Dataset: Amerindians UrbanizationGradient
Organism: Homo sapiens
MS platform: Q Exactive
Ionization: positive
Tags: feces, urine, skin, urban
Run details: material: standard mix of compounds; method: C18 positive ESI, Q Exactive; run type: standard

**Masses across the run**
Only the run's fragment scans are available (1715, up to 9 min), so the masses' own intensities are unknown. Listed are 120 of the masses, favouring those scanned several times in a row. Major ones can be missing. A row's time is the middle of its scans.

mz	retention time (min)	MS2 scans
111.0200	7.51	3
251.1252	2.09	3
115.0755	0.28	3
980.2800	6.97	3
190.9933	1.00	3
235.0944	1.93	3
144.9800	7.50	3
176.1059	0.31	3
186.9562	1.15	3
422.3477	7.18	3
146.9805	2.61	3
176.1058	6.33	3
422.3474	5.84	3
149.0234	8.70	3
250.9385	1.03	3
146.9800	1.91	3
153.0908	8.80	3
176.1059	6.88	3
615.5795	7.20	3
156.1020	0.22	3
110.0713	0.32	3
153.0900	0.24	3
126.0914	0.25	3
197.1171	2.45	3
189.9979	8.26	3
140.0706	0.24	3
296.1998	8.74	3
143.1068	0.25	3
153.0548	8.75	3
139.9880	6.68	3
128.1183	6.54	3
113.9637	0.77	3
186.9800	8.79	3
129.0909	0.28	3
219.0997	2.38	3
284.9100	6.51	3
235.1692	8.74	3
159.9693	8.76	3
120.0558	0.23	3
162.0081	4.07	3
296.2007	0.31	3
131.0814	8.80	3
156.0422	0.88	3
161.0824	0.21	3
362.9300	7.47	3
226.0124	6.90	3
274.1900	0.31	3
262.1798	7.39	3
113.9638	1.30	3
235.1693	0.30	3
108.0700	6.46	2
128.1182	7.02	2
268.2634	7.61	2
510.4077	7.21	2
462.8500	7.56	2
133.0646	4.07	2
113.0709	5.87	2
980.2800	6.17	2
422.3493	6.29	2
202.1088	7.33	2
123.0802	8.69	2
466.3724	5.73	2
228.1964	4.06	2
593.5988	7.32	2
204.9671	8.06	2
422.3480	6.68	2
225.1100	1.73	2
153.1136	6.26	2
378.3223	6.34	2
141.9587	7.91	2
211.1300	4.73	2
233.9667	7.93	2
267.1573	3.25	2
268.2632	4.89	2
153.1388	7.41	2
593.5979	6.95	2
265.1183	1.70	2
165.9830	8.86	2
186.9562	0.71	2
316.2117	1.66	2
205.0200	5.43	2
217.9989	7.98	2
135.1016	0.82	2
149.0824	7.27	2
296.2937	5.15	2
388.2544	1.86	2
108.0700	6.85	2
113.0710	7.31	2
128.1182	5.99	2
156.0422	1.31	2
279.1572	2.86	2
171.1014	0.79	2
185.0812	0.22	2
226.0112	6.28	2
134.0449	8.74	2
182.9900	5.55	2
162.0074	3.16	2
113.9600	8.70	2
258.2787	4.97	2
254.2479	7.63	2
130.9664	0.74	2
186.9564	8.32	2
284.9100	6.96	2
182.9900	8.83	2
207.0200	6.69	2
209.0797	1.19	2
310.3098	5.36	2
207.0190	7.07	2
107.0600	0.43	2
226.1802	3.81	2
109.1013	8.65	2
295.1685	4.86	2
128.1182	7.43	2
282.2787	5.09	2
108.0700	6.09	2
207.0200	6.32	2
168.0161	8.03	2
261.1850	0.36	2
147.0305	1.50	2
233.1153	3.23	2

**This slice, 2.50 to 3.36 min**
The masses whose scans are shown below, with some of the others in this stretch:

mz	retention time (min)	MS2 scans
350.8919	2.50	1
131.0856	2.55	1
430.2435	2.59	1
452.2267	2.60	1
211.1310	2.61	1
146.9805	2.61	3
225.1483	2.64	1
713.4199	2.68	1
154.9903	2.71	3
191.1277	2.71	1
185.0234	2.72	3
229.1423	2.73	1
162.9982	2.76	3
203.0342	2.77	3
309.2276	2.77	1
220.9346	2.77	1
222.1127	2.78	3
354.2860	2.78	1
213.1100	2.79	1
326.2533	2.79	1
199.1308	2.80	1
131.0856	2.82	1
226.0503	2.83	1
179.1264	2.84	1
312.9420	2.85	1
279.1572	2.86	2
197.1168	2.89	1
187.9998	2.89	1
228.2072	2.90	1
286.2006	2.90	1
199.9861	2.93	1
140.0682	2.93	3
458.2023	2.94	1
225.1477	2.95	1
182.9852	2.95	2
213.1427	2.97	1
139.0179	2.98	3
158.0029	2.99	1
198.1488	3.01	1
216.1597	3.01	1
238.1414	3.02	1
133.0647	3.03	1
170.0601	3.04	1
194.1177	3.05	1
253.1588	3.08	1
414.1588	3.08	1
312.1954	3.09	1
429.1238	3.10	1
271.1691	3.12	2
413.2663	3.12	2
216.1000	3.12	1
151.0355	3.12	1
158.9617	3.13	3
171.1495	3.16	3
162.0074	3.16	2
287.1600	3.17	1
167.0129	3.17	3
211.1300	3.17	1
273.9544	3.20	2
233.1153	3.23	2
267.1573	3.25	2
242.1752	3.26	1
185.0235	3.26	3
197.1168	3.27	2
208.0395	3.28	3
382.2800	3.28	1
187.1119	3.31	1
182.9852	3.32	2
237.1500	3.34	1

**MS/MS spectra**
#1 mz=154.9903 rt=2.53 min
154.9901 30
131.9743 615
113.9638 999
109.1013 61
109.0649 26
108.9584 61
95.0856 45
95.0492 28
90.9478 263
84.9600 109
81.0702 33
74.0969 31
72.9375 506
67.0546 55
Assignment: Likely inorganic or metal-containing ion. Confidence 0.80.

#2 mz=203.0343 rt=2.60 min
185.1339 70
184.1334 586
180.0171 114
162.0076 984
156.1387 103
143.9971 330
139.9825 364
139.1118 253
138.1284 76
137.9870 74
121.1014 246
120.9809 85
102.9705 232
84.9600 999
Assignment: Probably not a sample metabolite as such: calcium adduct ion, CaC5H11N2O4+. Confidence 0.66.

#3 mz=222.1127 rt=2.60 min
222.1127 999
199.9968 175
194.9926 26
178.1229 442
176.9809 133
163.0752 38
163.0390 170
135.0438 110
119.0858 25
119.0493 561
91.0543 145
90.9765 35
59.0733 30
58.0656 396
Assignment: Ion formula probably C12H16NO3+. Confidence 0.77.
Peaks:
- 58.0656 C3H8N+
- 91.0543 C7H7+
- 119.0493 C8H7O+
- 119.0858 C9H11+
- 135.0438 C8H7O2+ (loss of C4H9NO)
- 163.0390 C9H7O3+ (loss of C3H9N)
- 163.0752 C10H11O2+ (loss of C2H5NO)
- 178.1229 C11H16NO+ (loss of CO2)
- 222.1127 C12H16NO3+ precursor

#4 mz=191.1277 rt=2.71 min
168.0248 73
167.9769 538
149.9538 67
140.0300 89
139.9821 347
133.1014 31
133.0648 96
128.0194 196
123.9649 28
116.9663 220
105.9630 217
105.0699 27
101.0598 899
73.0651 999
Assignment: Likely formula C9H18O4 ([M+H]+, ion C9H19O4+). Confidence 0.89.
Possible structures for C9H18O4 [M+H]+ (probability):
- 1-(1-methoxypropan-2-yloxy)propan-2-yl acetate, COCC(C)OCC(C)OC(C)=O (24%)
- none of these (76%)
Peaks:
- 73.0651 C4H9O+
- 101.0598 C5H9O2+ (loss of C4H10O2)

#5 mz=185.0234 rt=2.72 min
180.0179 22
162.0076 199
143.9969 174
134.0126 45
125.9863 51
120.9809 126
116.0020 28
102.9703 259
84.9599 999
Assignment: Probably not a sample metabolite as such: calcium adduct ion, CaC5H9N2O3+. Confidence 0.93.

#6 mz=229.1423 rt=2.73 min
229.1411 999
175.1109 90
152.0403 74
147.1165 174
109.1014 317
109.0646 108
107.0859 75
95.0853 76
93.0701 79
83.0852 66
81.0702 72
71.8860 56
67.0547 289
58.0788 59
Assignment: Neutral losses: 3 H2O to 175.1109, C6H10O4 to 83.0852. By mass alone: 109.1014 C8H13+, 107.0859 C8H11+, 95.0853 C7H11+, 93.0701 C7H9+, 83.0852 C6H11+, 81.0702 C6H9+, 67.0547 C5H7+. Formula candidates: C12H21O4+ 0.39. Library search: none.

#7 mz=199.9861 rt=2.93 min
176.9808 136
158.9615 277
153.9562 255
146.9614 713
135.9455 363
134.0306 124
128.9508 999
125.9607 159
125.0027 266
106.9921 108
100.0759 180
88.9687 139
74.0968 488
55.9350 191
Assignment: Likely inorganic or metal-containing ion. Confidence 0.80.

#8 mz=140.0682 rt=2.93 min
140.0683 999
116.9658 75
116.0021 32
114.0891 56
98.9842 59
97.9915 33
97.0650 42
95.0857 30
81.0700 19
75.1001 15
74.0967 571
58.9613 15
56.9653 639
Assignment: Formula: undetermined. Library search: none.

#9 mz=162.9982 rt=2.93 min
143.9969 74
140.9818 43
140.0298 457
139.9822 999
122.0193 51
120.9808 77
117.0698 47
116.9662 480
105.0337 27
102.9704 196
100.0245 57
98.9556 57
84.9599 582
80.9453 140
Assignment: Likely inorganic or metal-containing ion. Confidence 0.80.

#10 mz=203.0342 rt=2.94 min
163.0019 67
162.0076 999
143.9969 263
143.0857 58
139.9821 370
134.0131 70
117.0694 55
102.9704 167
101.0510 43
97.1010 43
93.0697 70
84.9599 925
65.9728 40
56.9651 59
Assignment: Probably not a sample metabolite as such: calcium adduct ion, CaC5H11N2O4+. Confidence 0.66.

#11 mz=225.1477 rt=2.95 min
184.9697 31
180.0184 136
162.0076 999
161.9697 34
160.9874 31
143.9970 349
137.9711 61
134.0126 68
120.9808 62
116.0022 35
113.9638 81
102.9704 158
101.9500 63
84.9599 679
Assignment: Ion formula probably C13H21O3+. A better scan would help confirm this. Much of the strong signal is not assigned to this ion.

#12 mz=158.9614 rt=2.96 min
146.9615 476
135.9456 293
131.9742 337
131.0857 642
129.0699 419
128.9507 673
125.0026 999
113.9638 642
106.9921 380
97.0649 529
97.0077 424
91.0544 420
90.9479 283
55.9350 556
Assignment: Likely salt cluster ion. Confidence 0.97.

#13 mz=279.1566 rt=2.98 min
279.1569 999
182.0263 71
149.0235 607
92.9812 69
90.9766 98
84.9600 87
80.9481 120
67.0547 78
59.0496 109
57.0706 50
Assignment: Ion formula probably C14H24NaO4+. Another ion of the same compound would help confirm this.

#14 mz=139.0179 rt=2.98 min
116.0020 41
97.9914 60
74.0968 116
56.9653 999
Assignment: Likely inorganic or metal-containing ion. Confidence 0.80.

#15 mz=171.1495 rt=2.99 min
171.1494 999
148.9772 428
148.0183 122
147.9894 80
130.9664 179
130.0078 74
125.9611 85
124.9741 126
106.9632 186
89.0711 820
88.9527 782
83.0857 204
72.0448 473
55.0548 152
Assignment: Likely formula C9H18N2O ([M+H]+, ion C9H19N2O+).

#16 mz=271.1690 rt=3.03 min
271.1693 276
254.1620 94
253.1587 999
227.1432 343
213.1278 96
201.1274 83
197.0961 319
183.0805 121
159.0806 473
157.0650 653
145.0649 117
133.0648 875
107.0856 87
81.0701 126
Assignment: [M+H]+ of C18H22O2; probably Estrone, CC12CCC3c4ccc(O)cc4CCC3C1CCC2=O or a near isomer. Confidence 0.81.
Possible structures for C18H22O2 [M+H]+ (probability):
- Estrone, CC12CCC3c4ccc(O)cc4CCC3C1CCC2=O (26%)
- CC12CCC(=O)C1C1CCc3cc(O)ccc3C1CC2 (5%)
- CC12CCC3c4ccc(O)cc4CCC3C1CC(=O)C2 (3%)
- CC12CCC3c4ccc(O)cc4CCC3C1CC1OC12 (3%)
- none of these (63%)
Peaks:
- 81.0701 C6H9+
- 107.0856 C8H11+
- 133.0648 C9H9O+
- 145.0649 C10H9O+
- 157.0650 C11H9O+
- 159.0806 C11H11O+
- 183.0805 C13H11O+ (loss of C5H12O)
- 197.0961 C14H13O+ (loss of C4H10O)
- 201.1274 C14H17O+ (loss of C4H6O)
- 213.1278 C15H17O+ (loss of C3H6O)
- 227.1432 C16H19O+ (loss of C2H4O)
- 253.1587 C18H21O+ (loss of H2O)
- 271.1693 C18H23O2+ precursor

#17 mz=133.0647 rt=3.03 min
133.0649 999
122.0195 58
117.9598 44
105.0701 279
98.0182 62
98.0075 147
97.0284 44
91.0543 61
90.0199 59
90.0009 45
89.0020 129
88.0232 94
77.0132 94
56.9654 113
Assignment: Composition C9H9O+; not identified further.

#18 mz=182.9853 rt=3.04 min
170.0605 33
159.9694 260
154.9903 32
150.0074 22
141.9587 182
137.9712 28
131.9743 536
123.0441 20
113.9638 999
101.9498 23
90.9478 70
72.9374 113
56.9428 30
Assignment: Likely inorganic or metal-containing ion. Confidence 0.80.

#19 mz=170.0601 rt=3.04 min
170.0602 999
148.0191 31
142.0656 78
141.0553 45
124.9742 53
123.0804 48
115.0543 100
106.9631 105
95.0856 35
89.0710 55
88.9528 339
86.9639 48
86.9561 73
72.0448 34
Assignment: Composition C11H8NO+; not identified further. A better scan would help confirm this.

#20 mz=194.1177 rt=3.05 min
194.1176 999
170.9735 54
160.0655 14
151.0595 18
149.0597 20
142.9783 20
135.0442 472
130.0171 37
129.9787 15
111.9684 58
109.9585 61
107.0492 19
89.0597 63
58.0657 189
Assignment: [M]+ of C11H16NO2; best candidate, uncertain: (4-carboxyphenyl)methyl-trimethylazanium, C[N+](C)(C)Cc1ccc(C(=O)O)cc1. Confidence 0.54.
Possible structures for C11H16NO2 [M]+ (probability):
- (4-carboxyphenyl)methyl-trimethylazanium, C[N+](C)(C)Cc1ccc(C(=O)O)cc1 (54%)
- (3-carboxyphenyl)methyl-trimethylazanium, C[N+](C)(C)Cc1cccc(C(=O)O)c1 (6%)
- none of these (40%)
Peaks:
- 58.0657 C3H8N+
- 107.0492 C7H7O+ (loss of C4H9NO)
- 135.0442 C8H7O2+ (loss of C3H9N)
- 149.0597 C9H9O2+ (loss of C2H7N)
- 194.1176 C11H16NO2+ precursor

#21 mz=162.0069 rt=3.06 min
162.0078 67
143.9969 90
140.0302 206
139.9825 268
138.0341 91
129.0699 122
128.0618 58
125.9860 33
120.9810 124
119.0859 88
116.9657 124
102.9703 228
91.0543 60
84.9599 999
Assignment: Likely inorganic or metal-containing ion. Confidence 0.80.

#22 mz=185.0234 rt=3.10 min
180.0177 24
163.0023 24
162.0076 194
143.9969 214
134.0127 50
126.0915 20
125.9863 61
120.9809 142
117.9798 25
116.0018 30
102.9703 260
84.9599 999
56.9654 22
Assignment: Probably not a sample metabolite as such: calcium adduct ion, CaC5H9N2O3+. Confidence 0.93.

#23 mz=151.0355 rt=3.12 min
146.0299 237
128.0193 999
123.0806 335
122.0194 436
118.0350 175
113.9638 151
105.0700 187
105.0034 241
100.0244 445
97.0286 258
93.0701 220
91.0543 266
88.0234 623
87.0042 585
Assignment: By mass alone: 97.0286 C5H5O2+. Formula: undetermined. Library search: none.

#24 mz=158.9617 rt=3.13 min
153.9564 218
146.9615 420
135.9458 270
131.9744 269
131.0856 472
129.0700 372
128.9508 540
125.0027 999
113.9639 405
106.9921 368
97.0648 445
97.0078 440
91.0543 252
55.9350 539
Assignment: Likely salt cluster ion. Confidence 0.97.

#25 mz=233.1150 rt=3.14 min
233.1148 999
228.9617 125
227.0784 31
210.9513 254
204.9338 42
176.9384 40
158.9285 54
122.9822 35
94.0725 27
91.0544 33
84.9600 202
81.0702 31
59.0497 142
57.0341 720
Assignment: Likely inorganic or metal-containing ion. Confidence 0.80.

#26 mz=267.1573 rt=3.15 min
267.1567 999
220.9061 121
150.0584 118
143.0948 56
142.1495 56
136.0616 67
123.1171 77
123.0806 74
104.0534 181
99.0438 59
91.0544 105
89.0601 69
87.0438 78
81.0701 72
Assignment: By mass alone: 123.1171 C9H15+, 123.0806 C8H11O+, 89.0601 C4H9O2+, 87.0438 C4H7O2+, 81.0701 C6H9+. Commonly read as 89.0601 (polyethylene glycol unit), though other structures fit. Formula: undetermined. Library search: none.

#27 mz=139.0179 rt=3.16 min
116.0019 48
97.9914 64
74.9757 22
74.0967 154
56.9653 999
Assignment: Likely inorganic or metal-containing ion. Confidence 0.80.

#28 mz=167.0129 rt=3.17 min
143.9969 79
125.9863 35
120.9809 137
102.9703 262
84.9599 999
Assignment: Likely inorganic or metal-containing ion. Confidence 0.80.

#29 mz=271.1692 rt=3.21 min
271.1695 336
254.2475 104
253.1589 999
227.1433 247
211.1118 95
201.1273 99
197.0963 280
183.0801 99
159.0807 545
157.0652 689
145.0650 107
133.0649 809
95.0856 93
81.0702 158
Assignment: [M+H]+ of C18H22O2; probably Estrone, CC12CCC3c4ccc(O)cc4CCC3C1CCC2=O or a near isomer. Confidence 0.80.
Possible structures for C18H22O2 [M+H]+ (probability):
- Estrone, CC12CCC3c4ccc(O)cc4CCC3C1CCC2=O (26%)
- CC12CCC(=O)C1C1CCc3cc(O)ccc3C1CC2 (5%)
- CC12CCC3c4ccc(O)cc4CCC3C1CC(=O)C2 (3%)
- CC12CCC3c4ccc(O)cc4CCC3C1CC1OC12 (3%)
- none of these (63%)
Peaks:
- 81.0702 C6H9+
- 95.0856 C7H11+
- 133.0649 C9H9O+
- 145.0650 C10H9O+
- 157.0652 C11H9O+
- 159.0807 C11H11O+
- 183.0801 C13H11O+ (loss of C5H12O)
- 197.0963 C14H13O+ (loss of C4H10O)
- 201.1273 C14H17O+ (loss of C4H6O)
- 211.1118 C15H15O+ (loss of C3H8O)
- 227.1433 C16H19O+ (loss of C2H4O)
- 253.1589 C18H21O+ (loss of H2O)
- 271.1695 C18H23O2+ precursor

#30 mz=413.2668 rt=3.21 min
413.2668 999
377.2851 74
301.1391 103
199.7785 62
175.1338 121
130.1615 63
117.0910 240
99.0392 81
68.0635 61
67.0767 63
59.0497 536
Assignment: Likely formula C24H38O4 ([M+Na]+, ion C24H38NaO4+). Confidence 0.74. Likely class: Benzene and substituted derivatives.
Possible structures for C24H38O4 [M+Na]+ (probability):
- Diisooctyl phthalate, CC(C)CCCCCOC(=O)c1ccccc1C(=O)OCCCCCC(C)C (29%)
- Dioctyl Phthalate, CCCCCCCCOC(=O)c1ccccc1C(=O)OCCCCCCCC (4%)
- none of these (67%)
Peaks:
- 59.0497 C3H7O+
- 117.0910 C6H13O2+
- 175.1338 C9H19O3+
- 413.2668 C24H38NaO4+ precursor

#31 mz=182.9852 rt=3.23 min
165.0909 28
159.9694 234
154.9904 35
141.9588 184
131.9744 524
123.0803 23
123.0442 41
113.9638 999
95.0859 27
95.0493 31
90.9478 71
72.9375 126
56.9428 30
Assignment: Likely inorganic or metal-containing ion. Confidence 0.80.

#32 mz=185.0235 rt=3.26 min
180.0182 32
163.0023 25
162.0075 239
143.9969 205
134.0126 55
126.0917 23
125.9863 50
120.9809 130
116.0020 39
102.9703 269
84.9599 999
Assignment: Probably not a sample metabolite as such: calcium adduct ion, CaC5H9N2O3+. Confidence 0.93.

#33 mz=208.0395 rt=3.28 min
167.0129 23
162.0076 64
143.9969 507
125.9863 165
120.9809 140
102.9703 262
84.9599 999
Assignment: Probably not a sample metabolite as such: calcium adduct ion, CaC7H10N3O2+. Confidence 0.80.

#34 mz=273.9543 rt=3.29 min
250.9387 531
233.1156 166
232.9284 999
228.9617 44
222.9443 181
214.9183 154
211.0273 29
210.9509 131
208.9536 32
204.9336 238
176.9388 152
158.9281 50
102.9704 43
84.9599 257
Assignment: Likely inorganic or metal-containing ion. Confidence 0.80.

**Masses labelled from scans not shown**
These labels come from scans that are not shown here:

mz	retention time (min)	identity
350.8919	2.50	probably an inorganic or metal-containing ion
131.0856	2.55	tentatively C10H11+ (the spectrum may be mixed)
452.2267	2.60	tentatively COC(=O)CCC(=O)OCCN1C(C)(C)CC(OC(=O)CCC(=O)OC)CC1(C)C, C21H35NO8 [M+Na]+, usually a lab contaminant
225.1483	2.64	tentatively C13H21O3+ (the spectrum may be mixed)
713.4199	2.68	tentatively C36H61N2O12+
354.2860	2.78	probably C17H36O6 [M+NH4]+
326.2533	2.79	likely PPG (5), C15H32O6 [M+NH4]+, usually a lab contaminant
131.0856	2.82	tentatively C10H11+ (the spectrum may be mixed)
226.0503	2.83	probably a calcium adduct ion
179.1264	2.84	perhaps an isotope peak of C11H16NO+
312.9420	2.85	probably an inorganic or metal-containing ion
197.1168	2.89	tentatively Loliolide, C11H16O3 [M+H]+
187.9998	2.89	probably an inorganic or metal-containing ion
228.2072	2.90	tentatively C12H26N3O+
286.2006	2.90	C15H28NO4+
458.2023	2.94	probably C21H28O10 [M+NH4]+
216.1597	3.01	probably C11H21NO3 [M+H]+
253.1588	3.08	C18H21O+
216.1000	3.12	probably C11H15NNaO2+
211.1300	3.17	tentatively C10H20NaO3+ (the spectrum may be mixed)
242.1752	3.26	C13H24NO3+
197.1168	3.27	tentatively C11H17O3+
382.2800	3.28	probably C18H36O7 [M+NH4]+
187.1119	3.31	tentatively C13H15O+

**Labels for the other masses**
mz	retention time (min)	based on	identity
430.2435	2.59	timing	probably [M+H]+ of the molecule that gives 452.2267 (C21H35NO8), usually a lab contaminant
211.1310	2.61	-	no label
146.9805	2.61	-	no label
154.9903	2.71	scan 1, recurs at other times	probably an inorganic or metal-containing ion (perhaps background, or a peak's tail)
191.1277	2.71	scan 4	probably C9H18O4 [M+H]+
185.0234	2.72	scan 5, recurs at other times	probably a calcium adduct ion (perhaps background, or a peak's tail)
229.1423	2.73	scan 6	no label
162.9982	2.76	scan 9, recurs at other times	probably an inorganic or metal-containing ion (perhaps background, or a peak's tail)
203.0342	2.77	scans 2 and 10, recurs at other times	probably a calcium adduct ion (perhaps background, or a peak's tail)
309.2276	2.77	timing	probably [M+H]+ of the molecule that gives 326.2533 (likely PPG (5)), usually a lab contaminant
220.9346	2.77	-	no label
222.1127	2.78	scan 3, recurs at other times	tentatively C12H16NO3+ (perhaps background, or a peak's tail)
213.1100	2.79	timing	probably [M+Na]+ of the molecule that gives 191.1277 (C9H18O4)
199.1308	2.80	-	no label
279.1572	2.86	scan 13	tentatively C14H24NaO4+
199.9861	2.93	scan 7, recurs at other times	probably an inorganic or metal-containing ion (perhaps background, or a peak's tail)
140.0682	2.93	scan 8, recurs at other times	no label (perhaps background, or a peak's tail)
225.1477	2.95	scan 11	tentatively C13H21O3+ (the spectrum may be mixed)
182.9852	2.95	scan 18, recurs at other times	probably an inorganic or metal-containing ion (perhaps background, or a peak's tail)
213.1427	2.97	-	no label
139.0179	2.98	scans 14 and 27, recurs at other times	probably an inorganic or metal-containing ion (perhaps background, or a peak's tail)
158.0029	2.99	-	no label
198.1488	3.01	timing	probably [M+H-H2O]+ of the molecule that gives 216.1597 (C11H21NO3)
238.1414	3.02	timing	probably [M+Na]+ of the molecule that gives 216.1597 (C11H21NO3)
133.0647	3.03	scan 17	probably C9H9O+
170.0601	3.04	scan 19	probably C11H8NO+
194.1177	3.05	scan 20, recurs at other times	tentatively (4-carboxyphenyl)methyl-trimethylazanium, C11H16NO2 [M]+, usually a lab contaminant (perhaps background, or a peak's tail)
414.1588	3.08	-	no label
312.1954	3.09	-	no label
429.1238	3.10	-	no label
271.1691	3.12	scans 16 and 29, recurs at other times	likely Estrone or an isomer, C18H22O2 [M+H]+ (perhaps background, or a peak's tail)
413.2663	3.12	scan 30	probably C24H38O4 [M+Na]+
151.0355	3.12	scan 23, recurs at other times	no label (perhaps background, or a peak's tail)
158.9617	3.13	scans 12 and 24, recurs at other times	probably a salt cluster ion (perhaps background, or a peak's tail)
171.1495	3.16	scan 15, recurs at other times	probably C9H18N2O [M+H]+ (perhaps background, or a peak's tail)
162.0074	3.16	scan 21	probably an inorganic or metal-containing ion
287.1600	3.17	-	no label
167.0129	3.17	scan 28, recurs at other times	probably an inorganic or metal-containing ion (perhaps background, or a peak's tail)
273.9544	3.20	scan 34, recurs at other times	probably an inorganic or metal-containing ion (perhaps background, or a peak's tail)
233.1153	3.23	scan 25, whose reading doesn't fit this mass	no label
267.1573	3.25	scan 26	no label
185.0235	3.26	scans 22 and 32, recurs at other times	probably a calcium adduct ion (perhaps background, or a peak's tail)
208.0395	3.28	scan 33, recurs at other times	probably a calcium adduct ion (perhaps background, or a peak's tail)
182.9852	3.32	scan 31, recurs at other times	probably an inorganic or metal-containing ion (perhaps background, or a peak's tail)
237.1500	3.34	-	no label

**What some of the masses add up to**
- At 2.60 min, 2 masses probably come from one molecule, tentatively COC(=O)CCC(=O)OCCN1C(C)(C)CC(OC(=O)CCC(=O)OC)CC1(C)C (C21H35NO8), usually a lab contaminant: 452.2267 [M+Na]+ and 430.2435 [M+H]+.
- At 2.71 min, 2 masses probably come from one molecule, C9H18O4: 191.1277 [M+H]+ and 213.1100 [M+Na]+.
- At 2.79 min, 2 masses probably come from one molecule, likely PPG (5) (C15H32O6), usually a lab contaminant: 326.2533 [M+NH4]+ and 309.2276 [M+H]+.
- At 3.01 min, 3 masses probably come from one molecule, C11H21NO3: 216.1597 [M+H]+, 238.1414 [M+Na]+ and 198.1488 [M+H-H2O]+.